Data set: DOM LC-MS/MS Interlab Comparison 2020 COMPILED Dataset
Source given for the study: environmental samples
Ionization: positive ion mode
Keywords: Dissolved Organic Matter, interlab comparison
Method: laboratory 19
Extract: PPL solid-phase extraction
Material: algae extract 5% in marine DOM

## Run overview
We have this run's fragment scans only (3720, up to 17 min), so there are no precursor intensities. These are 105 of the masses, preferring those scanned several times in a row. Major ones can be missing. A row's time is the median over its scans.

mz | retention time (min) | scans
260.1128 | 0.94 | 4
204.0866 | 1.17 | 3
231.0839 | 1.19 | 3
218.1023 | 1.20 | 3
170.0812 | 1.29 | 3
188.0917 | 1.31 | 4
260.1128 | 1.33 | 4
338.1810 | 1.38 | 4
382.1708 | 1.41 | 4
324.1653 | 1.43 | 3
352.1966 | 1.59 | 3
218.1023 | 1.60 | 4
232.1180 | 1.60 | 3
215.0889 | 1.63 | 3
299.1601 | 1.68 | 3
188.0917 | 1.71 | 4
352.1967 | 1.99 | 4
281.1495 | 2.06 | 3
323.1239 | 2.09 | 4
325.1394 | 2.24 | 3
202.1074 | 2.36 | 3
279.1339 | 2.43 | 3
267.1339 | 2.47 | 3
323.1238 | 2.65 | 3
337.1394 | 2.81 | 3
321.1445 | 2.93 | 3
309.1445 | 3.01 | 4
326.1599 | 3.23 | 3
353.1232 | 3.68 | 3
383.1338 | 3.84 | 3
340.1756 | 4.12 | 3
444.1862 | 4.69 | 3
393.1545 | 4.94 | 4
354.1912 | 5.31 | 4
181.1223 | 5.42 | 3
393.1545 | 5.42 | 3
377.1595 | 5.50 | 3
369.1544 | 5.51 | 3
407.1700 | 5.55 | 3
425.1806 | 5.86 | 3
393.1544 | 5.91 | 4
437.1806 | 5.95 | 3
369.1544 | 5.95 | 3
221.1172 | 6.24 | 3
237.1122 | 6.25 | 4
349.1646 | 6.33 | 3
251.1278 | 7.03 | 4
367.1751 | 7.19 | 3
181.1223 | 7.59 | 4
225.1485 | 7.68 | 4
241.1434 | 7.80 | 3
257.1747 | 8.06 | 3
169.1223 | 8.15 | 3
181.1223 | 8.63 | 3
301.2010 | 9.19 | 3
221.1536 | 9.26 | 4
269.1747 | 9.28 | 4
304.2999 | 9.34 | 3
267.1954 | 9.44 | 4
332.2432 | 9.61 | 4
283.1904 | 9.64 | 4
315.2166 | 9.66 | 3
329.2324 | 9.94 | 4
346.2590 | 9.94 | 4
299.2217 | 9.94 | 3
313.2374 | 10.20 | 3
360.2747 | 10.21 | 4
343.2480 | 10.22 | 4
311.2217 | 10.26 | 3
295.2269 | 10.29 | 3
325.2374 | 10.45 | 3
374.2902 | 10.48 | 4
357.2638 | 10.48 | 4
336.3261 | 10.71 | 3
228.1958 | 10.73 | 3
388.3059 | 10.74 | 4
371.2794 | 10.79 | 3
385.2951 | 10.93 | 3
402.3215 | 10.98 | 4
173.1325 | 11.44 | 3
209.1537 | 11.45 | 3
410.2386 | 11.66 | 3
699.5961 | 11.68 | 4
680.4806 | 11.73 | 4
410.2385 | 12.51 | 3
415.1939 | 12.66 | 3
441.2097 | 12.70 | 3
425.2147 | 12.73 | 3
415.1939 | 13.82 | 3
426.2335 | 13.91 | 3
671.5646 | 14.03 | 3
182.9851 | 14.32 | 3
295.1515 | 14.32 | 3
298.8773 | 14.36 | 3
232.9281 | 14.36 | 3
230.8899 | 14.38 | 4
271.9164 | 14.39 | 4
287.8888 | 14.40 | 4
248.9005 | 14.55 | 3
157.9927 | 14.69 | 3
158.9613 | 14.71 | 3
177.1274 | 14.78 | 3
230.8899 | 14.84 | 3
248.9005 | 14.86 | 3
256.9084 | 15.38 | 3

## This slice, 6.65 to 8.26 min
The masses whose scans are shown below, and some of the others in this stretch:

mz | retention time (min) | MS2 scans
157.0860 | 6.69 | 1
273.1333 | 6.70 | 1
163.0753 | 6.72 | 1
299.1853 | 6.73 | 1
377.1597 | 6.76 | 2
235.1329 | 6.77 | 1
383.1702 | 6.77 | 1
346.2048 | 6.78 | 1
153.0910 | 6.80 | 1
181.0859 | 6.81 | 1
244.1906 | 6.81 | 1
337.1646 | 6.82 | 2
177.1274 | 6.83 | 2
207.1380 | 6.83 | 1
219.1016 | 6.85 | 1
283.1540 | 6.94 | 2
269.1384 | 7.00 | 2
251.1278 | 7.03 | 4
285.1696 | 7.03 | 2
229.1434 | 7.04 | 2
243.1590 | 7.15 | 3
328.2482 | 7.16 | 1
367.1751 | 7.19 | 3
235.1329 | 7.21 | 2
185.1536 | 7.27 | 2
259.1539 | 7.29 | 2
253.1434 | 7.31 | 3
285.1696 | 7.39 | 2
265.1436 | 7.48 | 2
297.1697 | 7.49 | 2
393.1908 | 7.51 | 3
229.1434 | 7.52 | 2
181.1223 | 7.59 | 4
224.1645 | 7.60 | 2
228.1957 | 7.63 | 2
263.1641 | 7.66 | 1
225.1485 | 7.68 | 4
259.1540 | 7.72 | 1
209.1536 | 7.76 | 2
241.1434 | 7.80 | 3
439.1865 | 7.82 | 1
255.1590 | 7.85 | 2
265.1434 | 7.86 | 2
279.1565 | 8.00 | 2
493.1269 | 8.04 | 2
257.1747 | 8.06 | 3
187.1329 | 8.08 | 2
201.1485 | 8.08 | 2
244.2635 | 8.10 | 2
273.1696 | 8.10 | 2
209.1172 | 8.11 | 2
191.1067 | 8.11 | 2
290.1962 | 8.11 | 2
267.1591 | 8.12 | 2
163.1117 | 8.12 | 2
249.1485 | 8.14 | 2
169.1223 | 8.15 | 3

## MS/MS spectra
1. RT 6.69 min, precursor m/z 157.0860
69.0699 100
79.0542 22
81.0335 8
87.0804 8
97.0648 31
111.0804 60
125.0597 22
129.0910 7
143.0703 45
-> Fragments: 143.0703 C7H11O3+, 111.0804 C7H11O+, 97.0648 C6H9O+, 69.0699 C5H9+. Composition C8H13O3+; not identified further. Estimated probability 1.00.

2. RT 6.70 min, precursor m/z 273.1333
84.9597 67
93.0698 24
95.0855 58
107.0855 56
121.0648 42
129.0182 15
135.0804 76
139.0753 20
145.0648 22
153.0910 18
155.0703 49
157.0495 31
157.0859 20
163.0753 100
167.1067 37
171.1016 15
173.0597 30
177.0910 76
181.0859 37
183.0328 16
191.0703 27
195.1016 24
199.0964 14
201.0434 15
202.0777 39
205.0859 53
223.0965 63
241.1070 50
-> Ion C13H21O6+, likely [M+H]+ of C13H20O6; structure open. Estimated probability 0.96.

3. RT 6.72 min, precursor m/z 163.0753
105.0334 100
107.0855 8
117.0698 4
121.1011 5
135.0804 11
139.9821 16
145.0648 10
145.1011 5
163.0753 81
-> Peaks explained: 145.0648 C10H9O+, 135.0804 C9H11O+, 117.0698 C9H9+, 107.0855 C8H11+, 105.0334 C7H5O+. Composition C10H11O2+; not identified further. Estimated probability 1.00.

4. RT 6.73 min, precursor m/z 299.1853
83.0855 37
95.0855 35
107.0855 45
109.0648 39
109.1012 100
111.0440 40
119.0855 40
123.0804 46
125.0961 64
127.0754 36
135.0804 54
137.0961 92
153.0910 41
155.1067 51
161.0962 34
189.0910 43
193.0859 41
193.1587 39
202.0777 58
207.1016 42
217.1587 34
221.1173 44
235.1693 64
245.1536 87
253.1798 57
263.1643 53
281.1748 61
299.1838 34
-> Peaks explained: 245.1536 C16H21O2+, 235.1693 C15H23O2+, 137.0961 C9H13O+, 109.1012 C8H13+. Composition C16H27O5+; not identified further. Estimated probability 1.00.

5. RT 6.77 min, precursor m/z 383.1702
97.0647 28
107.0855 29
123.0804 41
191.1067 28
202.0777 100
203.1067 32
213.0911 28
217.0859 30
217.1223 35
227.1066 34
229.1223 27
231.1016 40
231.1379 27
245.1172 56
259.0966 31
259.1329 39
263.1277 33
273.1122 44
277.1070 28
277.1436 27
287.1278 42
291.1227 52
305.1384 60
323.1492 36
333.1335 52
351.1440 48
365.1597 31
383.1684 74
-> Fragments: 333.1335 C18H21O6+, 305.1384 C17H21O5+, 291.1227 C16H19O5+, 245.1172 C15H17O3+. Ion C19H27O8+, likely [M+H]+ of C19H26O8; structure open. Estimated probability 0.91.

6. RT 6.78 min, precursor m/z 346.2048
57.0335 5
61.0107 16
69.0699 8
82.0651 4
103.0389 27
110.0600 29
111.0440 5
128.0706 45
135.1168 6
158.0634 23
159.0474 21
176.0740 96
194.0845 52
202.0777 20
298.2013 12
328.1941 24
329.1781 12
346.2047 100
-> Fragment formulas: 194.0845 C7H16NO3S+, 176.0740 C7H14NO2S+, 128.0706 C6H10NO2+. Best ion formula, uncertain: C17H32NO4S+. Estimated probability 0.87.

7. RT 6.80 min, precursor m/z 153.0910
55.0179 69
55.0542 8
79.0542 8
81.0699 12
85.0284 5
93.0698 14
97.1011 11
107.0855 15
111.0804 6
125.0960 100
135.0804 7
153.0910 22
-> Assigned ions: 125.0960 C8H13O+, 55.0179 C3H3O+. Composition C9H13O2+; not identified further. Estimated probability 1.00.

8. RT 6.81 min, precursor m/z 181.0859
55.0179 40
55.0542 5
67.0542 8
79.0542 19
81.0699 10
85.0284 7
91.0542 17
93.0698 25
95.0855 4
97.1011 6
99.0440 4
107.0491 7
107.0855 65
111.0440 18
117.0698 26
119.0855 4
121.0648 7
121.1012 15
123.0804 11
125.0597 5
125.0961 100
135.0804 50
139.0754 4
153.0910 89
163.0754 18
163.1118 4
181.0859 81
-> Assigned ions: 153.0910 C9H13O2+, 125.0961 C8H13O+, 107.0855 C8H11+. Composition C10H13O3+; not identified further. Estimated probability 1.00.

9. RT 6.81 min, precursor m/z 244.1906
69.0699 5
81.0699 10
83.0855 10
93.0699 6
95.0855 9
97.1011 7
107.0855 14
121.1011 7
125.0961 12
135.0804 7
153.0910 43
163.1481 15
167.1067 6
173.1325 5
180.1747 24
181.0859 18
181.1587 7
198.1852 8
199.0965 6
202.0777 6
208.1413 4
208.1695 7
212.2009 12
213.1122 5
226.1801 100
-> Ion C13H26NO3+, likely [M+H]+ of C13H25NO3; structure open. Estimated probability 0.95. Class: Fatty Acyls.
Possible structures for C13H25NO3 [M+H]+ (probability):
  21% 13-amino-13-oxotridecanoic acid, NC(=O)CCCCCCCCCCCC(=O)O (in silico)
  79% other

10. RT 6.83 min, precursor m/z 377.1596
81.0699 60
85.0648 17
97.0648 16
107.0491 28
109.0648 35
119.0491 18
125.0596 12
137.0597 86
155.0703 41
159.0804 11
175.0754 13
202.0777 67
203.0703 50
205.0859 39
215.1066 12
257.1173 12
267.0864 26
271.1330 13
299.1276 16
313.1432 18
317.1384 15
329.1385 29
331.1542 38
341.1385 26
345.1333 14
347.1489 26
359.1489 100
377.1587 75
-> Composition C20H25O7+; not identified further. Estimated probability 1.00.

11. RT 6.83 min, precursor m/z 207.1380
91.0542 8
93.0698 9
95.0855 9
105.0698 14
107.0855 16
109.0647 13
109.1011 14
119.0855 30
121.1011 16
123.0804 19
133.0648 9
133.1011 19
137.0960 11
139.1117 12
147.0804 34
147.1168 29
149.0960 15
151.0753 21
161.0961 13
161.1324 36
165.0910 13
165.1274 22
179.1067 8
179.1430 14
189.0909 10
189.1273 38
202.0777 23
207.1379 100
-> Fragment formulas: 189.1273 C13H17O+, 165.1274 C11H17O+, 161.1324 C12H17+, 147.1168 C11H15+, 147.0804 C10H11O+, 119.0855 C9H11+. Composition C13H19O2+; not identified further. Estimated probability 1.00.

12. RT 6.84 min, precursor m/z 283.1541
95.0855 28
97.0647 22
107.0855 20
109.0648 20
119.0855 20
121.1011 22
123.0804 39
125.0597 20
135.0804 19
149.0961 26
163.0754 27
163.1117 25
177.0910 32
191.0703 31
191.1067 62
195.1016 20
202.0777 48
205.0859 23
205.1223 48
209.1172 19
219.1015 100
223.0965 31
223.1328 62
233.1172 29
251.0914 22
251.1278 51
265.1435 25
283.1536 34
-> Composition C15H23O5+; not identified further. Estimated probability 1.00.

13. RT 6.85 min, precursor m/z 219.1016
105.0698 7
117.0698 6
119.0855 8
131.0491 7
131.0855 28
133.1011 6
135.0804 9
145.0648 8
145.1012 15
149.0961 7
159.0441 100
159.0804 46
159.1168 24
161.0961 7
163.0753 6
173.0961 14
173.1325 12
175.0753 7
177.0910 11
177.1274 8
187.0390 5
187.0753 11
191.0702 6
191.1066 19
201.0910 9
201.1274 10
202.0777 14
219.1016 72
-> Composition C13H15O3+; not identified further. Estimated probability 1.00.

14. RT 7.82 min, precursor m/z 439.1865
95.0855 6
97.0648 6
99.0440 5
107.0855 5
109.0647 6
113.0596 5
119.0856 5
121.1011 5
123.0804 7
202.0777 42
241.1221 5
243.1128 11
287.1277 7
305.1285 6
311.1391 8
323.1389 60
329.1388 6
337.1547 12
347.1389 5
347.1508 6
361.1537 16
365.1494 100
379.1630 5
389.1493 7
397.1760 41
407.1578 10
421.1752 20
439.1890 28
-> Assigned product ions: 365.1494 C21H21N2O4+, 323.1389 C19H19N2O3+. Ion C24H27N2O6+, likely [M+H]+ of C24H26N2O6; structure open. Estimated probability 0.80.

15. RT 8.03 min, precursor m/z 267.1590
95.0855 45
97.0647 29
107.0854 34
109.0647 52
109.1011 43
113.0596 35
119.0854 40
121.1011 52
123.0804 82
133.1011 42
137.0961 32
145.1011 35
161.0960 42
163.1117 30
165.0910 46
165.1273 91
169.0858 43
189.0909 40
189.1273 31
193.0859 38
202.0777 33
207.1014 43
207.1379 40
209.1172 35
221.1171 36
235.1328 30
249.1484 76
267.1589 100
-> Assigned product ions: 249.1484 C15H21O3+, 207.1014 C12H15O3+, 165.1273 C11H17O+, 165.0910 C10H13O2+, 109.0647 C7H9O+, 95.0855 C7H11+. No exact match. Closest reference: parthenolide, C=C1C(=O)OC2C1CCC(C)=CCCC1(C)OC21 ([M+H]+ 249.1485), shifted by +18.0106 (+H2O). Ion formula C15H23O4+. The link is tentative.

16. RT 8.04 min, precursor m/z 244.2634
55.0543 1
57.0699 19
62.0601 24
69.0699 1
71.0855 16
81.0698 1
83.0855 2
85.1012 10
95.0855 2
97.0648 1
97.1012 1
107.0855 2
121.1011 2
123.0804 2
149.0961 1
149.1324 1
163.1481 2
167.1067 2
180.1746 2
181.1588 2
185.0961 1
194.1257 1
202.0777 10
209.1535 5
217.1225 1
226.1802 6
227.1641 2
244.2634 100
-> Peaks explained: 95.0855 C7H11+, 85.1012 C6H13+, 83.0855 C6H11+, 71.0855 C5H11+, 62.0601 C2H8NO+, 57.0699 C4H9+. Ion C15H34NO+, likely [M+H]+ of C15H33NO; structure open. Estimated probability 0.92.

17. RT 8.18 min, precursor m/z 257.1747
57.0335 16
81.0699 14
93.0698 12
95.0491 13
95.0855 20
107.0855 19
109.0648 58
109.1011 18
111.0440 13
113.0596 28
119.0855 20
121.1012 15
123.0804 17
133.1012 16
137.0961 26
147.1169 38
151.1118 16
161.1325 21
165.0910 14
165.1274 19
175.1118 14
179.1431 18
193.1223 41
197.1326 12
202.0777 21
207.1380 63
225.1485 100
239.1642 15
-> Assigned product ions: 225.1485 C13H21O3+, 207.1380 C13H19O2+, 109.0648 C7H9O+. Composition C14H25O4+; not identified further. Estimated probability 0.99.

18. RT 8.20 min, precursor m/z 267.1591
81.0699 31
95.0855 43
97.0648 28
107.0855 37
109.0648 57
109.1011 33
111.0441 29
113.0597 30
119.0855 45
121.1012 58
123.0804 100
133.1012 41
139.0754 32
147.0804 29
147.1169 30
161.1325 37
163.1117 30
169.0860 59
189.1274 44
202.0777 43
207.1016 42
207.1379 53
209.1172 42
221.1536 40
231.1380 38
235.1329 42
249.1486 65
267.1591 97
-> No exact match. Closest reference: parthenolide, C=C1C(=O)OC2C1CCC(C)=CCCC1(C)OC21 ([M+H]+ 249.1485), shifted by +18.0106 (+H2O). That gives C15H23O4+. The scaffold is a hypothesis.

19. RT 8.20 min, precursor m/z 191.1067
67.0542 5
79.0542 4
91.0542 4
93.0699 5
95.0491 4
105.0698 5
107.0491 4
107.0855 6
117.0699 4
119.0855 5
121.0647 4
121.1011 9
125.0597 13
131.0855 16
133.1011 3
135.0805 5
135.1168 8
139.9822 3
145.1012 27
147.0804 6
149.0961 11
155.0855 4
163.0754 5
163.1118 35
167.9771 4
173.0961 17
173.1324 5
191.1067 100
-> Composition C12H15O2+; not identified further. Estimated probability 1.00.

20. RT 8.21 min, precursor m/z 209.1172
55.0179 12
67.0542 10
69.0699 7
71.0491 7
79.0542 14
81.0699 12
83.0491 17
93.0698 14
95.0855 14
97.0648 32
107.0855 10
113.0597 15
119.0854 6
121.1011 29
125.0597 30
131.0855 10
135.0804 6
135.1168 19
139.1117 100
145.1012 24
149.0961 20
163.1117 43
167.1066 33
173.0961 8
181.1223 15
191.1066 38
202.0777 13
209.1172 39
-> Composition C12H17O3+; not identified further. Estimated probability 1.00.

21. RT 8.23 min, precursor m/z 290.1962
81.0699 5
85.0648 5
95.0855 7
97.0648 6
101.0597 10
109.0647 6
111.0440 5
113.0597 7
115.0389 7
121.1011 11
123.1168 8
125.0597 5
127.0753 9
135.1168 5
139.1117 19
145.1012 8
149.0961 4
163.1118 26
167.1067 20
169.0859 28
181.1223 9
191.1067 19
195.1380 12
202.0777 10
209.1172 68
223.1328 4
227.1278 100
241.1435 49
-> Assigned product ions: 241.1435 C13H21O4+, 227.1278 C12H19O4+, 209.1172 C12H17O3+, 191.1067 C12H15O2+, 163.1118 C11H15O+, 139.1117 C9H15O+. Ion C14H28NO5+, likely [M+NH4]+ of C14H24O5; structure open. Estimated probability 0.92.

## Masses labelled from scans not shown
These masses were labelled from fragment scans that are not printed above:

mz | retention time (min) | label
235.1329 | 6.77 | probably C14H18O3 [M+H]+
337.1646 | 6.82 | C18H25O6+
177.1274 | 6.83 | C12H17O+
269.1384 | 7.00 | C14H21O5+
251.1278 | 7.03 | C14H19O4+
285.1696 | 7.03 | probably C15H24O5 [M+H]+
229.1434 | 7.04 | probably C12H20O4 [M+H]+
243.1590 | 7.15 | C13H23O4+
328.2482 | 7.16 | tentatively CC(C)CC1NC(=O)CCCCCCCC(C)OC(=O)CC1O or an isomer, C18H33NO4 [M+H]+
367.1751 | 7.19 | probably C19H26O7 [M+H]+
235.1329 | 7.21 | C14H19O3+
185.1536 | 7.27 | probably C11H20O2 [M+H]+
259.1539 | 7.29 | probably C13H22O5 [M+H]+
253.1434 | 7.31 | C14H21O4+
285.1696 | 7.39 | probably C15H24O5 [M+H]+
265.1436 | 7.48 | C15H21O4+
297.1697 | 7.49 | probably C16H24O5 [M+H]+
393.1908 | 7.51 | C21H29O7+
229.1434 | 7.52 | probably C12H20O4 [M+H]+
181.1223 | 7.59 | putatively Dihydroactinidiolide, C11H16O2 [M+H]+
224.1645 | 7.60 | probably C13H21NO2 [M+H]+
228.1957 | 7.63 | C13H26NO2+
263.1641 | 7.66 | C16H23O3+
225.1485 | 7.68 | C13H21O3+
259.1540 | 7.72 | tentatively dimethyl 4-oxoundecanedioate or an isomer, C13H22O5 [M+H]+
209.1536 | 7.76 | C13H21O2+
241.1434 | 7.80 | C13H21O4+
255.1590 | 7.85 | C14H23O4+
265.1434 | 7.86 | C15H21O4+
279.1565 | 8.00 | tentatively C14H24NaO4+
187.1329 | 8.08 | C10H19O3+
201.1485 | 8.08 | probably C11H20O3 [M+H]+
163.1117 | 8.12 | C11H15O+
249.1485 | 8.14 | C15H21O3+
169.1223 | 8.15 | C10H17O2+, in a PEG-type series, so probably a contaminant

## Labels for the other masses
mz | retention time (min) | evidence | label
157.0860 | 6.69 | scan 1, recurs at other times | C8H13O3+ (perhaps background, or a peak's tail)
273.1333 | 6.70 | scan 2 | probably C13H20O6 [M+H]+
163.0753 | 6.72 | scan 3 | C10H11O2+
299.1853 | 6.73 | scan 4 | C16H27O5+
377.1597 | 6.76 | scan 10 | C20H25O7+
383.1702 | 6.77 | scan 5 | probably C19H26O8 [M+H]+
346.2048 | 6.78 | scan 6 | tentatively C17H32NO4S+
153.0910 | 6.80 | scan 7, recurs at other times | C9H13O2+ (perhaps background, or a peak's tail)
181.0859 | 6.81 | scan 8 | C10H13O3+
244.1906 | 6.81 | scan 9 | probably C13H25NO3 [M+H]+
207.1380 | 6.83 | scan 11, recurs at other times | C13H19O2+ (perhaps background, or a peak's tail)
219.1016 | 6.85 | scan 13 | C13H15O3+
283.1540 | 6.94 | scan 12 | C15H23O5+
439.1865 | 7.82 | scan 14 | probably C24H26N2O6 [M+H]+
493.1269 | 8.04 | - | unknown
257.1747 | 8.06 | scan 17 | C14H25O4+, in a PEG-type series, so probably a contaminant
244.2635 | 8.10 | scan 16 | probably C15H33NO [M+H]+
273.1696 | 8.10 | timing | probably [M+H]+ of the molecule that gives 290.1962 (C14H24O5)
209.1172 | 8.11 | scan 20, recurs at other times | C12H17O3+ (perhaps background, or a peak's tail)
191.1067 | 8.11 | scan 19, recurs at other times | C12H15O2+ (perhaps background, or a peak's tail)
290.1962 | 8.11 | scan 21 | probably C14H24O5 [M+NH4]+
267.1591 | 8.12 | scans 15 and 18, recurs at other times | C15H23O4+ (perhaps background, or a peak's tail)

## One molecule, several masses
- At 8.11 min, 2 masses probably come from one molecule, C14H24O5: 290.1962 [M+NH4]+ and 273.1696 [M+H]+.